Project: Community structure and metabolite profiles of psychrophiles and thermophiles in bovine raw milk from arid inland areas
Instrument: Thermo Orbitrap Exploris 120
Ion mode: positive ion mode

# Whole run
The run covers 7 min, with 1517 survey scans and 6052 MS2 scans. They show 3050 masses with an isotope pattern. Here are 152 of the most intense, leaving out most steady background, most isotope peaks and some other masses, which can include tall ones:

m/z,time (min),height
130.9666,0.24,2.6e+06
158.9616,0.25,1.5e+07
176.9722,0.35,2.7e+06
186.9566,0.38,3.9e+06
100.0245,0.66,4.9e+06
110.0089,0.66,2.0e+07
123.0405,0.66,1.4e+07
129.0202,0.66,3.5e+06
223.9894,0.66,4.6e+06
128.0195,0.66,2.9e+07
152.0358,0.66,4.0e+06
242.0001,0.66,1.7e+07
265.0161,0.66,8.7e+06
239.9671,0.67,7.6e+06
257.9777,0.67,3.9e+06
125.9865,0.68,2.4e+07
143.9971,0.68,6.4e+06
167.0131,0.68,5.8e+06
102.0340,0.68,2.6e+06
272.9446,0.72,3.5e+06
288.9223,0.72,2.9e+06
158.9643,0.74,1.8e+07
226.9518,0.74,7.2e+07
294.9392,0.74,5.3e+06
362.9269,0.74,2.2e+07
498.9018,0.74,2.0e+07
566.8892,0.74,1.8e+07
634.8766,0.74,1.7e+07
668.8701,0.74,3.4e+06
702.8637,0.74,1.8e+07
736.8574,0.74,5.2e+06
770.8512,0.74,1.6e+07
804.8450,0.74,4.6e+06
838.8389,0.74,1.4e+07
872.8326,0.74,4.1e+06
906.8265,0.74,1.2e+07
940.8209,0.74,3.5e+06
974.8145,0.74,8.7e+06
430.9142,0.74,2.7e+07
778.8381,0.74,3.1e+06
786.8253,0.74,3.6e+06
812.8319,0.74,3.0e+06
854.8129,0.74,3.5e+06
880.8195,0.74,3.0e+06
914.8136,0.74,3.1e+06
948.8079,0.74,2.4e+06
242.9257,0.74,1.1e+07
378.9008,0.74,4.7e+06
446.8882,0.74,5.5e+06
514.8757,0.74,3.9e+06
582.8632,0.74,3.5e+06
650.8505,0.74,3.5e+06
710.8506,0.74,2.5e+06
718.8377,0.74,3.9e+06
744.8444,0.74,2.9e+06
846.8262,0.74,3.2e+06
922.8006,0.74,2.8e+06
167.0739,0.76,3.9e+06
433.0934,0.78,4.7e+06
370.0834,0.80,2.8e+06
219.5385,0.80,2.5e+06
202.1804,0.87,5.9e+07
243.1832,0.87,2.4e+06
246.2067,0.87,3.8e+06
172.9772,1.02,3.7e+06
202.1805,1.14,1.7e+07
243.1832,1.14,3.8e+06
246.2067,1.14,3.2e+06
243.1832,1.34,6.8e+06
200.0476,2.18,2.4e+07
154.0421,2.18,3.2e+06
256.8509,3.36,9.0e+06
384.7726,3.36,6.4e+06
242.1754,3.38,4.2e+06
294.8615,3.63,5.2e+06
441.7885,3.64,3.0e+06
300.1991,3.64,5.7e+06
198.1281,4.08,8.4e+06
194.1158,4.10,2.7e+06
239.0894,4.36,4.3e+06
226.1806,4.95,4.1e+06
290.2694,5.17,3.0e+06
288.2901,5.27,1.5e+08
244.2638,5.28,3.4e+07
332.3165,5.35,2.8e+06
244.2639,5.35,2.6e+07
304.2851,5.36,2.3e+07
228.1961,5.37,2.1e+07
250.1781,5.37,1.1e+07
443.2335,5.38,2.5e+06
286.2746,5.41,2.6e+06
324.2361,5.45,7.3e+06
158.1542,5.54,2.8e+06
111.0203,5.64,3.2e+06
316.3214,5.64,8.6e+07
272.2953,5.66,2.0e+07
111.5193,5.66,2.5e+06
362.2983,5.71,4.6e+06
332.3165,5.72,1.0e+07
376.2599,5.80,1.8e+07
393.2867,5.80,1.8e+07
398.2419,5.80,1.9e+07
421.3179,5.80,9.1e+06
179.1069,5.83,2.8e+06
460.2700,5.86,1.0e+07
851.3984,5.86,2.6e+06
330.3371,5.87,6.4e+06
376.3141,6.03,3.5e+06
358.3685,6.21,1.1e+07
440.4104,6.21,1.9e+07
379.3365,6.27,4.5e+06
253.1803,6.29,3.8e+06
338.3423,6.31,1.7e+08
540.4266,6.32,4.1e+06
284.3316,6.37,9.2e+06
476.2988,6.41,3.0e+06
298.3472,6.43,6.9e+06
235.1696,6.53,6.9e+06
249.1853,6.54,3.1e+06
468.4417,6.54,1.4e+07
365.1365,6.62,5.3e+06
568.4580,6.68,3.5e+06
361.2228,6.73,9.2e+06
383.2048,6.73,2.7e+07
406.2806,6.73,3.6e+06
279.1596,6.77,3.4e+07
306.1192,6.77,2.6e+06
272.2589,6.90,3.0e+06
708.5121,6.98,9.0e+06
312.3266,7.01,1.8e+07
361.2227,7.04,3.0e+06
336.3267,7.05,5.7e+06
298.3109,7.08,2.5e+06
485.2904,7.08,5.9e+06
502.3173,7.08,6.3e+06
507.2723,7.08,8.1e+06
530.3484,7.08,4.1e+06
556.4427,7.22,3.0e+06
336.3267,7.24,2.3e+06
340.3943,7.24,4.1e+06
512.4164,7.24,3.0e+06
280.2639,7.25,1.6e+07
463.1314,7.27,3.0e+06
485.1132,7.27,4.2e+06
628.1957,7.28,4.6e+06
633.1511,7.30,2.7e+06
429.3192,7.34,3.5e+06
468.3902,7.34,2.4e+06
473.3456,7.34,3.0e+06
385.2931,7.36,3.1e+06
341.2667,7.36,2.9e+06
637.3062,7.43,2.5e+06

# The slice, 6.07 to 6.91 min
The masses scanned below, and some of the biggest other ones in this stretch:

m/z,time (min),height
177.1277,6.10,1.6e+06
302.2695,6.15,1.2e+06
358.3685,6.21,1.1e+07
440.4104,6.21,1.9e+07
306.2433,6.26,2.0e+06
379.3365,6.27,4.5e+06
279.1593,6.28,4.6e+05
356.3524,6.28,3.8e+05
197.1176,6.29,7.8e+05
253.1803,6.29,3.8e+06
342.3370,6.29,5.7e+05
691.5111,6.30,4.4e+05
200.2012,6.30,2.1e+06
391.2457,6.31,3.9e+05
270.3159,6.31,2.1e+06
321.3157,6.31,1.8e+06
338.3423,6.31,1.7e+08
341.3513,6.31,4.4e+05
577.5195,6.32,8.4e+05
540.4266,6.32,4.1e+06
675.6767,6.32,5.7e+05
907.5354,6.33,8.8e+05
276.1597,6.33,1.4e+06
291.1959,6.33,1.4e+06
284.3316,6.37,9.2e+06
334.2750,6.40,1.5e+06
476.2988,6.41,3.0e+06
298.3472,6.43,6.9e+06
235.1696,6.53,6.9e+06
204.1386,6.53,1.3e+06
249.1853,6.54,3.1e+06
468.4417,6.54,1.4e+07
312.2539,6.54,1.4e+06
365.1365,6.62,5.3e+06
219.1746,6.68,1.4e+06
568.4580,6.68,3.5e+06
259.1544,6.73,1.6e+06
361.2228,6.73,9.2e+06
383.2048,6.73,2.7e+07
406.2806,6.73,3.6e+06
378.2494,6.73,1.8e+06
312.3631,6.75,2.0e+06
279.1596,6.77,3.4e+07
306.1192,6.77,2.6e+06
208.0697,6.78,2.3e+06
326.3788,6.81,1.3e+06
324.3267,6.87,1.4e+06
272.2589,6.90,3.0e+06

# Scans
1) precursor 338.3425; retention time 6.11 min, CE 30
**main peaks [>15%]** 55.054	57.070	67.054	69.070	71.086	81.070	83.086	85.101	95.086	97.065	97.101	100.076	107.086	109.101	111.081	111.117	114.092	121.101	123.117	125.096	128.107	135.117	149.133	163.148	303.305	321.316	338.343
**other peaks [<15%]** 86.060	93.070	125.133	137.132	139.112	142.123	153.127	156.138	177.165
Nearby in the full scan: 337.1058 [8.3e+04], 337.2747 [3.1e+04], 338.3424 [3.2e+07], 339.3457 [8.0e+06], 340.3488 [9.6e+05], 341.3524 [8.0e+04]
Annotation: Likely formula C22H43NO ([M+H]+, ion C22H44NO+). (p = 0.95). Likely class: Fatty Acyls.
Annotated peaks:
  338.343 C22H44NO+ precursor
  321.316 C22H41O+ (NH3 lost)
  303.305 C22H39+ (H2O + NH3 lost)
  177.165 C13H21+
  163.148 C12H19+
  156.138 C9H18NO+
  153.127 C10H17O+
  149.133 C11H17+
  142.123 C8H16NO+
  139.112 C9H15O+
  137.132 C10H17+
  135.117 C10H15+
  128.107 C7H14NO+
  125.133 C9H17+
  125.096 C8H13O+
  123.117 C9H15+
  121.101 C9H13+
  114.092 C6H12NO+
  111.117 C8H15+
  111.081 C7H11O+
  109.101 C8H13+
  107.086 C8H11+
  100.076 C5H10NO+
  97.101 C7H13+
  97.065 C6H9O+
  95.086 C7H11+
  93.070 C7H9+
  86.060 C4H8NO+
  85.101 C6H13+
  83.086 C6H11+
  81.070 C6H9+
  71.086 C5H11+
  69.070 C5H9+
  67.054 C5H7+
  57.070 C4H9+
  55.054 C4H7+

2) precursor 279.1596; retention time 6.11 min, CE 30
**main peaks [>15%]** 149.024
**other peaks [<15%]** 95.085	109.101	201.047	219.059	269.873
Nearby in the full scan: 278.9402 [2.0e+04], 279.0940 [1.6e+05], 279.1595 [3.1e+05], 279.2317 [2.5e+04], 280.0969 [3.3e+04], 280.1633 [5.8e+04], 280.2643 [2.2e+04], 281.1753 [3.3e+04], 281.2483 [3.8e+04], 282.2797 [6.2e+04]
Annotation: [M+H]+ of C16H22O4; probably Dibutyl phthalate, CCCCOC(=O)c1ccccc1C(=O)OCCCC or a near isomer. (p = 0.79).
Annotated peaks:
  149.024 C8H5O3+
  109.101 C8H13+
  95.085 C7H11+

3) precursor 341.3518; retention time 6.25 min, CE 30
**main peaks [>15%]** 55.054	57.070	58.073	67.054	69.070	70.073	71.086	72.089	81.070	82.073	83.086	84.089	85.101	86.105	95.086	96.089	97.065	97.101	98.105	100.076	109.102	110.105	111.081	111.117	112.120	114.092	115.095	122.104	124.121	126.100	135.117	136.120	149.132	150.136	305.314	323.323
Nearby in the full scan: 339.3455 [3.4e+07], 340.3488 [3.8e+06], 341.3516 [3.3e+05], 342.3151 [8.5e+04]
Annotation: Fragments with one fitting formula: 135.117 C10H15+, 114.092 C6H12NO+, 111.117 C8H15+, 111.081 C7H11O+, 109.102 C8H13+, 100.076 C5H10NO+, 97.101 C7H13+, 97.065 C6H9O+, 95.086 C7H11+, 85.101 C6H13+, 83.086 C6H11+, 81.070 C6H9+, 71.086 C5H11+, 69.070 C5H9+, 67.054 C5H7+, 57.070 C4H9+, 55.054 C4H7+. Formula: undetermined. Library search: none.

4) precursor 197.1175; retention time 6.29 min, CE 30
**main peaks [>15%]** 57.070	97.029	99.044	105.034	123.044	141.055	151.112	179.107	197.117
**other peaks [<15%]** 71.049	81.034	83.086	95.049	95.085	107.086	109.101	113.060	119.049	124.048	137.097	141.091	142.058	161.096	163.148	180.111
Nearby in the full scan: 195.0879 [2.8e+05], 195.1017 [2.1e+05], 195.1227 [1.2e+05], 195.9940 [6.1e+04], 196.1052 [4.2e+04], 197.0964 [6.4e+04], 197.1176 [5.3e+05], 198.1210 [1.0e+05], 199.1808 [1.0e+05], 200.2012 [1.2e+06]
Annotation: Ion formula C11H17O3+; adduct and structure open. (p = 1.00).
Annotated peaks:
  197.117 C11H17O3+ precursor
  179.107 C11H15O2+ (H2O lost)
  151.112 C10H15O+ (CH2O2 lost)
  141.091 C8H13O2+ (C3H4O lost)
  141.055 C7H9O3+ (C4H8 lost)
  137.097 C9H13O+ (C2H4O2 lost)
  123.044 C7H7O2+ (C4H10O lost)
  119.049 C8H7O+
  113.060 C6H9O2+ (C5H8O lost)
  109.101 C8H13+ (C3H4O3 lost)
  107.086 C8H11+ (C3H6O3 lost)
  105.034 C7H5O+
  99.044 C5H7O2+ (C6H10O lost)
  97.029 C5H5O2+
  95.085 C7H11+
  95.049 C6H7O+
  83.086 C6H11+
  81.034 C5H5O+
  57.070 C4H9+

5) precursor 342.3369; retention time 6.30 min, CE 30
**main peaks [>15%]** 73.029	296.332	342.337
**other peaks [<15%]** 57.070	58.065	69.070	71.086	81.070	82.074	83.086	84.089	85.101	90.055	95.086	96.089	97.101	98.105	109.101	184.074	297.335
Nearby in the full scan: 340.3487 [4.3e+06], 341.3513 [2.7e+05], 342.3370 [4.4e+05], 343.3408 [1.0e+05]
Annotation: [M+H]+ of C21H43NO2; a weak lead is 2-(octadecylamino)propanoic acid, CCCCCCCCCCCCCCCCCCNC(C)C(=O)O or something close to it. (p = 0.64). Likely class: Carboxylic acids and derivatives.
Annotated peaks:
  342.337 C21H44NO2+ precursor
  296.332 C20H42N+ (CH2O2 lost)
  97.101 C7H13+
  90.055 C3H8NO2+
  85.101 C6H13+
  83.086 C6H11+
  73.029 C3H5O2+
  71.086 C5H11+
  69.070 C5H9+
  58.065 C3H8N+
  57.070 C4H9+

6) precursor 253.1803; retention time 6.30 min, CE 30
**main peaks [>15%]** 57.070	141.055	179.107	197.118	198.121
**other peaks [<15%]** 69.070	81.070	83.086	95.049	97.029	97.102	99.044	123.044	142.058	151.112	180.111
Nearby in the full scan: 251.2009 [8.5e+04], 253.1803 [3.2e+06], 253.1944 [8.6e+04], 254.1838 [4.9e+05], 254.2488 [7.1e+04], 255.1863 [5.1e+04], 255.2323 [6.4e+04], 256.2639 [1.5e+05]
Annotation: Likely formula C15H24O3 ([M+H]+, ion C15H25O3+). (p = 0.93).
Structure candidates for C15H24O3 [M+H]+, most likely first:
  5,7-ditert-butyl-8-oxabicyclo[3.2.1]octane-3,6-dione, CC(C)(C)C1C(=O)C2(C(C)(C)C)CC(=O)CC1O2 (9%)
  CC(C)(C)CC(=O)C=CC=CC(=O)OC(C)(C)C (in silico) (4%)
  none of these (87%)
Annotated peaks:
  197.118 C11H17O3+ (C4H8 lost)
  179.107 C11H15O2+ (C4H10O lost)
  151.112 C10H15O+
  141.055 C7H9O3+
  123.044 C7H7O2+
  97.029 C5H5O2+
  69.070 C5H9+
  57.070 C4H9+

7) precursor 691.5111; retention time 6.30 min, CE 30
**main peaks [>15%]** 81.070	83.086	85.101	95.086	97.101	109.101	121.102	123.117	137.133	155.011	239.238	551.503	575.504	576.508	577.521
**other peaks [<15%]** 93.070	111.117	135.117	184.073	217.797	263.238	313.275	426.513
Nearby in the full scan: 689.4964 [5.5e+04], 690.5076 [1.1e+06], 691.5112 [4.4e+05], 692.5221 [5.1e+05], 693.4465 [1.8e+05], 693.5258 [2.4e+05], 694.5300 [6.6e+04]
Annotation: Ion formula C37H73NO8P+; adduct and structure open. (p = 0.93) Likely class: Glycerophospholipids. The selected precursor is its M+1 isotope peak.

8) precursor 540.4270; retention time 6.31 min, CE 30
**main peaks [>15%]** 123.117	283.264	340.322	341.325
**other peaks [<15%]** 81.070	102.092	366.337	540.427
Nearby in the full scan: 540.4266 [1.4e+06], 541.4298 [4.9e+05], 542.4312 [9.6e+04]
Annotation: Ion formula C31H58NO6+; adduct and structure open. (p = 0.96).
Annotated peaks:
  540.427 C31H58NO6+ precursor
  366.337 C23H44NO2+
  340.322 C21H42NO2+
  283.264 C18H35O2+
  123.117 C9H15+
  102.092 C5H12NO+
  81.070 C6H9+

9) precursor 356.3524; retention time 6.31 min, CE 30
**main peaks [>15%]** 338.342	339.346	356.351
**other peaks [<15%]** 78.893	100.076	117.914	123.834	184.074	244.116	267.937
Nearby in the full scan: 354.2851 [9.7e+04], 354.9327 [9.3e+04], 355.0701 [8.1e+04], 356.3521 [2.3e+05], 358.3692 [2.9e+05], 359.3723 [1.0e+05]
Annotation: Tentative composition C22H46NO2+. (p = 0.86).
Annotated peaks:
  356.351 C22H46NO2+ precursor
  338.342 C22H44NO+ (H2O lost)
  100.076 C5H10NO+

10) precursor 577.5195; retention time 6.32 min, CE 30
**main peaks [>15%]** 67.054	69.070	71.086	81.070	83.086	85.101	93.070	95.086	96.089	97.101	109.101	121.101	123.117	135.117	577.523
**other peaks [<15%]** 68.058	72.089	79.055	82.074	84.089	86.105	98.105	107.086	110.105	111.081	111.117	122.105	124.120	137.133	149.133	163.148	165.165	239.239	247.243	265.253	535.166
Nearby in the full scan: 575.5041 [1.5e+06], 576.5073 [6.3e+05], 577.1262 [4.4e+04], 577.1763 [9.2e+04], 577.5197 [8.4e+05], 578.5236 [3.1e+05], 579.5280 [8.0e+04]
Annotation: Ion formula C37H69O4+; adduct and structure open. (p = 1.00).
Annotated peaks:
  577.523 C37H69O4+ precursor
  265.253 C18H33O+
  247.243 C18H31+
  165.165 C12H21+
  163.148 C12H19+
  149.133 C11H17+
  137.133 C10H17+
  135.117 C10H15+
  123.117 C9H15+
  121.101 C9H13+
  111.117 C8H15+
  111.081 C7H11O+
  109.101 C8H13+
  107.086 C8H11+
  97.101 C7H13+
  95.086 C7H11+
  93.070 C7H9+
  85.101 C6H13+
  83.086 C6H11+
  81.070 C6H9+
  79.055 C6H7+
  71.086 C5H11+
  69.070 C5H9+
  67.054 C5H7+

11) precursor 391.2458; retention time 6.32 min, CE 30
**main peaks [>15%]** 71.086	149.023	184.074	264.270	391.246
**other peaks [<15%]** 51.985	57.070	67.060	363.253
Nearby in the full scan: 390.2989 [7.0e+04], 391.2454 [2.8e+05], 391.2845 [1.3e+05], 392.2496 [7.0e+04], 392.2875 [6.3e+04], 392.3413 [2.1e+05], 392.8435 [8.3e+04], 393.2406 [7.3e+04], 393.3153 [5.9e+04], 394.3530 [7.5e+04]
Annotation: Fragments with one fitting formula: 71.086 C5H11+, 57.070 C4H9+. Formula: undetermined. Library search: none.

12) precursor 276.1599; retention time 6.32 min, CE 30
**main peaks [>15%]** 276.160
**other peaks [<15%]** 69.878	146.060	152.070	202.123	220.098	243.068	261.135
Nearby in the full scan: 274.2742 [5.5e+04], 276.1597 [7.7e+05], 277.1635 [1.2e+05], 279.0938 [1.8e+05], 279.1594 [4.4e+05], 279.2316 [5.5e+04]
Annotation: Ion formula C16H22NO3+; adduct and structure open. (p = 0.93).
Annotated peaks:
  276.160 C16H22NO3+ precursor
  261.135 C15H19NO3+•
  220.098 C12H14NO3+ (C4H8 lost)
  202.123 C13H16NO+ (C3H6O2 lost)
  152.070 C8H10NO2+
  146.060 C9H8NO+

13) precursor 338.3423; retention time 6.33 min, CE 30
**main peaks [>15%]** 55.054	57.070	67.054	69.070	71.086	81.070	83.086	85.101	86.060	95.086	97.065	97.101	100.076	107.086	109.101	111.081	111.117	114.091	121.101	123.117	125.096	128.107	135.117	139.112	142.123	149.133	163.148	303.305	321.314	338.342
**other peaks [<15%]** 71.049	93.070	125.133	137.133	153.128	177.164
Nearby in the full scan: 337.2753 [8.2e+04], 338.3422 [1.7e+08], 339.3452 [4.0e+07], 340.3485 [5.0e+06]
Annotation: Ion formula C22H44NO+; adduct and structure open. (p = 1.00).
Annotated peaks:
  338.342 C22H44NO+ precursor
  303.305 C22H39+ (H2O + NH3 lost)
  177.164 C13H21+
  163.148 C12H19+
  153.128 C10H17O+
  149.133 C11H17+
  142.123 C8H16NO+
  139.112 C9H15O+
  137.133 C10H17+
  135.117 C10H15+
  128.107 C7H14NO+
  125.133 C9H17+
  125.096 C8H13O+
  123.117 C9H15+
  121.101 C9H13+
  114.091 C6H12NO+
  111.117 C8H15+
  111.081 C7H11O+
  109.101 C8H13+
  107.086 C8H11+
  100.076 C5H10NO+
  97.101 C7H13+
  97.065 C6H9O+
  95.086 C7H11+
  93.070 C7H9+
  86.060 C4H8NO+
  85.101 C6H13+
  83.086 C6H11+
  81.070 C6H9+
  71.086 C5H11+
  71.049 C4H7O+
  69.070 C5H9+
  67.054 C5H7+
  57.070 C4H9+
  55.054 C4H7+

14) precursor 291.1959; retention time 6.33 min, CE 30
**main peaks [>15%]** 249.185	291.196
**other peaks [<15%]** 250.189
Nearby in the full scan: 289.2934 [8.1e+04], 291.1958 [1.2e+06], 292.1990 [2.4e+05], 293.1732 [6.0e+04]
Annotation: Ion formula C18H27O3+; adduct and structure open. (p = 0.98).
Annotated peaks:
  291.196 C18H27O3+ precursor
  249.185 C16H25O2+ (C2H2O lost)

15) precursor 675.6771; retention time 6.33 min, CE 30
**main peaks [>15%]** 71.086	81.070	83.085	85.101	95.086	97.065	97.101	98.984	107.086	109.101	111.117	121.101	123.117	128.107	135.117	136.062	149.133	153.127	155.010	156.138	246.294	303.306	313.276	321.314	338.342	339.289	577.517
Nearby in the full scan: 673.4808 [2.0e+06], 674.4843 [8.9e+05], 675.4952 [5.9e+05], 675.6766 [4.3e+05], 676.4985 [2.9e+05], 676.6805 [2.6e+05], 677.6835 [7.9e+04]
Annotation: This mass peaks at the same time as that of scan 1, and the two masses fit one molecule, C22H43NO, as [M+H]+ there and [2M+H]+ here. The ion is then C44H87N2O2+.
Annotated peaks:
  338.342 C22H44NO+
  313.276 C22H35N+•
  303.306 C22H39+
  156.138 C9H18NO+
  153.127 C10H17O+
  149.133 C11H17+
  135.117 C10H15+
  128.107 C7H14NO+
  123.117 C9H15+
  121.101 C9H13+
  111.117 C8H15+
  109.101 C8H13+
  107.086 C8H11+
  97.101 C7H13+
  97.065 C6H9O+
  95.086 C7H11+
  85.101 C6H13+
  83.085 C6H11+
  81.070 C6H9+
  71.086 C5H11+

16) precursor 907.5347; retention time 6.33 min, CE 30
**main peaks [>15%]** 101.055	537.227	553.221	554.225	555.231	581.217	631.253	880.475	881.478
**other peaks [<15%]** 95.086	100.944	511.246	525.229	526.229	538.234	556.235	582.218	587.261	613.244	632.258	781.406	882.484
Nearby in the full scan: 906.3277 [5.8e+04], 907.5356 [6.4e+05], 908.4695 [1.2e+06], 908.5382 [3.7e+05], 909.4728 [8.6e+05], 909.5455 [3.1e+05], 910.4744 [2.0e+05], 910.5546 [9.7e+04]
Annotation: Tentative composition C55H72N4NaO6+. Another ion of the same compound would help confirm this.

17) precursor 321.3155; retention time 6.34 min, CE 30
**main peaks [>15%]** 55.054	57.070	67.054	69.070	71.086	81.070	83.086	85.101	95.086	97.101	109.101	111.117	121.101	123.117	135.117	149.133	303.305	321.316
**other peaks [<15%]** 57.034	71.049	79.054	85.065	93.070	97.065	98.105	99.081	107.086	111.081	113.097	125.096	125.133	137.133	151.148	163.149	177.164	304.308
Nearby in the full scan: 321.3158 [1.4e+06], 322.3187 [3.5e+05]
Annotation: This mass peaks at the same time as that of scan 1, and together they fit one molecule, C22H43NO, as [M+H]+ there and [M+H-NH3]+ here. That would make the ion C22H41O+.
Annotated peaks:
  321.316 C22H41O+ precursor
  303.305 C22H39+ (H2O lost)
  177.164 C13H21+
  163.149 C12H19+
  151.148 C11H19+
  149.133 C11H17+
  137.133 C10H17+
  135.117 C10H15+
  125.133 C9H17+
  125.096 C8H13O+
  123.117 C9H15+
  121.101 C9H13+
  111.117 C8H15+
  111.081 C7H11O+
  109.101 C8H13+
  107.086 C8H11+
  99.081 C6H11O+
  97.101 C7H13+
  97.065 C6H9O+
  95.086 C7H11+
  93.070 C7H9+
  85.101 C6H13+
  85.065 C5H9O+
  83.086 C6H11+
  81.070 C6H9+
  79.054 C6H7+
  71.086 C5H11+
  71.049 C4H7O+
  69.070 C5H9+
  67.054 C5H7+
  57.070 C4H9+
  57.034 C3H5O+
  55.054 C4H7+

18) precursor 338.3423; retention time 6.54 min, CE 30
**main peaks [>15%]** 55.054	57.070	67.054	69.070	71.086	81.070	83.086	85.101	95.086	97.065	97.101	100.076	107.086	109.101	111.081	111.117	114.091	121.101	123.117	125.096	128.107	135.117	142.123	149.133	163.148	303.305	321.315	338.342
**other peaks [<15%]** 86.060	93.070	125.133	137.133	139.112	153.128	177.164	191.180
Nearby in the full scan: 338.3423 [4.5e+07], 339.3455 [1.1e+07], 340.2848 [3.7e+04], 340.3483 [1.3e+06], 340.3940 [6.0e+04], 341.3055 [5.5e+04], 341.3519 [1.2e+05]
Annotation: Likely formula C22H43NO ([M+H]+, ion C22H44NO+). (p = 0.94). Likely class: Fatty Acyls.
Annotated peaks:
  338.342 C22H44NO+ precursor
  321.315 C22H41O+ (NH3 lost)
  303.305 C22H39+ (H2O + NH3 lost)
  177.164 C13H21+
  163.148 C12H19+
  153.128 C10H17O+
  149.133 C11H17+
  142.123 C8H16NO+
  139.112 C9H15O+
  137.133 C10H17+
  135.117 C10H15+
  128.107 C7H14NO+
  125.133 C9H17+
  125.096 C8H13O+
  123.117 C9H15+
  121.101 C9H13+
  114.091 C6H12NO+
  111.117 C8H15+
  111.081 C7H11O+
  109.101 C8H13+
  107.086 C8H11+
  100.076 C5H10NO+
  97.101 C7H13+
  97.065 C6H9O+
  95.086 C7H11+
  93.070 C7H9+
  86.060 C4H8NO+
  85.101 C6H13+
  83.086 C6H11+
  81.070 C6H9+
  71.086 C5H11+
  69.070 C5H9+
  67.054 C5H7+
  57.070 C4H9+
  55.054 C4H7+

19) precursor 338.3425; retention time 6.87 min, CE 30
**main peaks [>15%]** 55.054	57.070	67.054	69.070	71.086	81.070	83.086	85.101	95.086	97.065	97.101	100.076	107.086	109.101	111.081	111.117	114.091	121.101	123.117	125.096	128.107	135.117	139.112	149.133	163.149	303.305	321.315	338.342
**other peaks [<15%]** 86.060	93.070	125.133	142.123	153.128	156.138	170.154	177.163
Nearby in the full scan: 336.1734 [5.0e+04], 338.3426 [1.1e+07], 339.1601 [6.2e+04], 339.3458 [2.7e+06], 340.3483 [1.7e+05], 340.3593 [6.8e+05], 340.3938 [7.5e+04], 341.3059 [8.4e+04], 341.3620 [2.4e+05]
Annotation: Likely formula C22H43NO ([M+H]+, ion C22H44NO+). (p = 0.94).
Annotated peaks:
  338.342 C22H44NO+ precursor
  321.315 C22H41O+ (NH3 lost)
  303.305 C22H39+ (H2O + NH3 lost)
  170.154 C10H20NO+
  163.149 C12H19+
  156.138 C9H18NO+
  153.128 C10H17O+
  149.133 C11H17+
  142.123 C8H16NO+
  139.112 C9H15O+
  135.117 C10H15+
  128.107 C7H14NO+
  125.133 C9H17+
  125.096 C8H13O+
  123.117 C9H15+
  121.101 C9H13+
  114.091 C6H12NO+
  111.117 C8H15+
  111.081 C7H11O+
  109.101 C8H13+
  107.086 C8H11+
  100.076 C5H10NO+
  97.101 C7H13+
  97.065 C6H9O+
  95.086 C7H11+
  93.070 C7H9+
  86.060 C4H8NO+
  85.101 C6H13+
  83.086 C6H11+
  81.070 C6H9+
  71.086 C5H11+
  69.070 C5H9+
  67.054 C5H7+
  57.070 C4H9+
  55.054 C4H7+

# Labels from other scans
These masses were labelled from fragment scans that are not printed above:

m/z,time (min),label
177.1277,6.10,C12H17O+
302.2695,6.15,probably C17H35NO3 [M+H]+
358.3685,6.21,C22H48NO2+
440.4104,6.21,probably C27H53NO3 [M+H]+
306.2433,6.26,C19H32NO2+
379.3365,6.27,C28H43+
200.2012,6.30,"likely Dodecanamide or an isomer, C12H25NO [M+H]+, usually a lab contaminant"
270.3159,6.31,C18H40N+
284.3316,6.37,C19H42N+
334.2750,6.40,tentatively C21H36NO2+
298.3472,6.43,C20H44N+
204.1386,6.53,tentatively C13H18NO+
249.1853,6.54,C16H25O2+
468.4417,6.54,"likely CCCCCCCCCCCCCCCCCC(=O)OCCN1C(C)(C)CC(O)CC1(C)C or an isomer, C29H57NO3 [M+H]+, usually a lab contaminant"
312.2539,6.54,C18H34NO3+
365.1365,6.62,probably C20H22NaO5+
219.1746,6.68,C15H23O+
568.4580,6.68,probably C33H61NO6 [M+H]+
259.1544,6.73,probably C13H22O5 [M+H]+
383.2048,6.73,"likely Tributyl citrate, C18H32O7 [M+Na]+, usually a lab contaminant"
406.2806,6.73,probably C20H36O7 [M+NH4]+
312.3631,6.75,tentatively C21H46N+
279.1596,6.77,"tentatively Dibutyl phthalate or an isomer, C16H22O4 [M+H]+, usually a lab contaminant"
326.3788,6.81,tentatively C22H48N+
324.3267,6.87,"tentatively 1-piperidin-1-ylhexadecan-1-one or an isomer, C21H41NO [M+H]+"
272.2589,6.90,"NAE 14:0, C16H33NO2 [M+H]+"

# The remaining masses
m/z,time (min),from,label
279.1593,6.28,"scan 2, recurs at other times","likely Dibutyl phthalate or an isomer, C16H22O4 [M+H]+, usually a lab contaminant (perhaps background, or a peak's tail)"
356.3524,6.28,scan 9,tentatively C22H46NO2+
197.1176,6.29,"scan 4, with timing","C11H17O3+, probably an in-source fragment of the molecule that gives 253.1803 (C15H24O3)"
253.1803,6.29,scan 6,probably C15H24O3 [M+H]+
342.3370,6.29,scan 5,"tentatively 2-(octadecylamino)propanoic acid or an isomer, C21H43NO2 [M+H]+"
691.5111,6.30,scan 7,perhaps an isotope peak of C37H73NO8P+
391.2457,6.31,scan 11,not assigned
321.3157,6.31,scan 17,C22H41O+
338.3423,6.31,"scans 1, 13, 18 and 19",probably C22H43NO [M+H]+
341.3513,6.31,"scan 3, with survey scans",probably an isotope peak of 338.3423
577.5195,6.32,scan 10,C37H69O4+
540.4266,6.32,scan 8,C31H58NO6+
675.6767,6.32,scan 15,tentatively C44H87N2O2+ (the spectrum may be mixed)
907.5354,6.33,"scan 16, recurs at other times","tentatively C55H72N4NaO6+ (perhaps background, or a peak's tail)"
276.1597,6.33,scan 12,C16H22NO3+
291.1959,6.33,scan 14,C18H27O3+
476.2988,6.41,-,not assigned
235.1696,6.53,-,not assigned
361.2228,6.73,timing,"probably [M+H]+ of the molecule that gives 383.2048 (likely Tributyl citrate), usually a lab contaminant"
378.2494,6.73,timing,"probably [M+NH4]+ of the molecule that gives 383.2048 (likely Tributyl citrate), usually a lab contaminant"
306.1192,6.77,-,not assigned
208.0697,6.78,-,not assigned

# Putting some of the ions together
- At 6.29 min, 2 masses probably come from one molecule, C15H24O3: 253.1803 [M+H]+ and 197.1176 fragment.
- At 6.73 min, 3 masses probably come from one molecule, likely Tributyl citrate (C18H32O7), usually a lab contaminant: 383.2048 [M+Na]+, 361.2228 [M+H]+ and 378.2494 [M+NH4]+.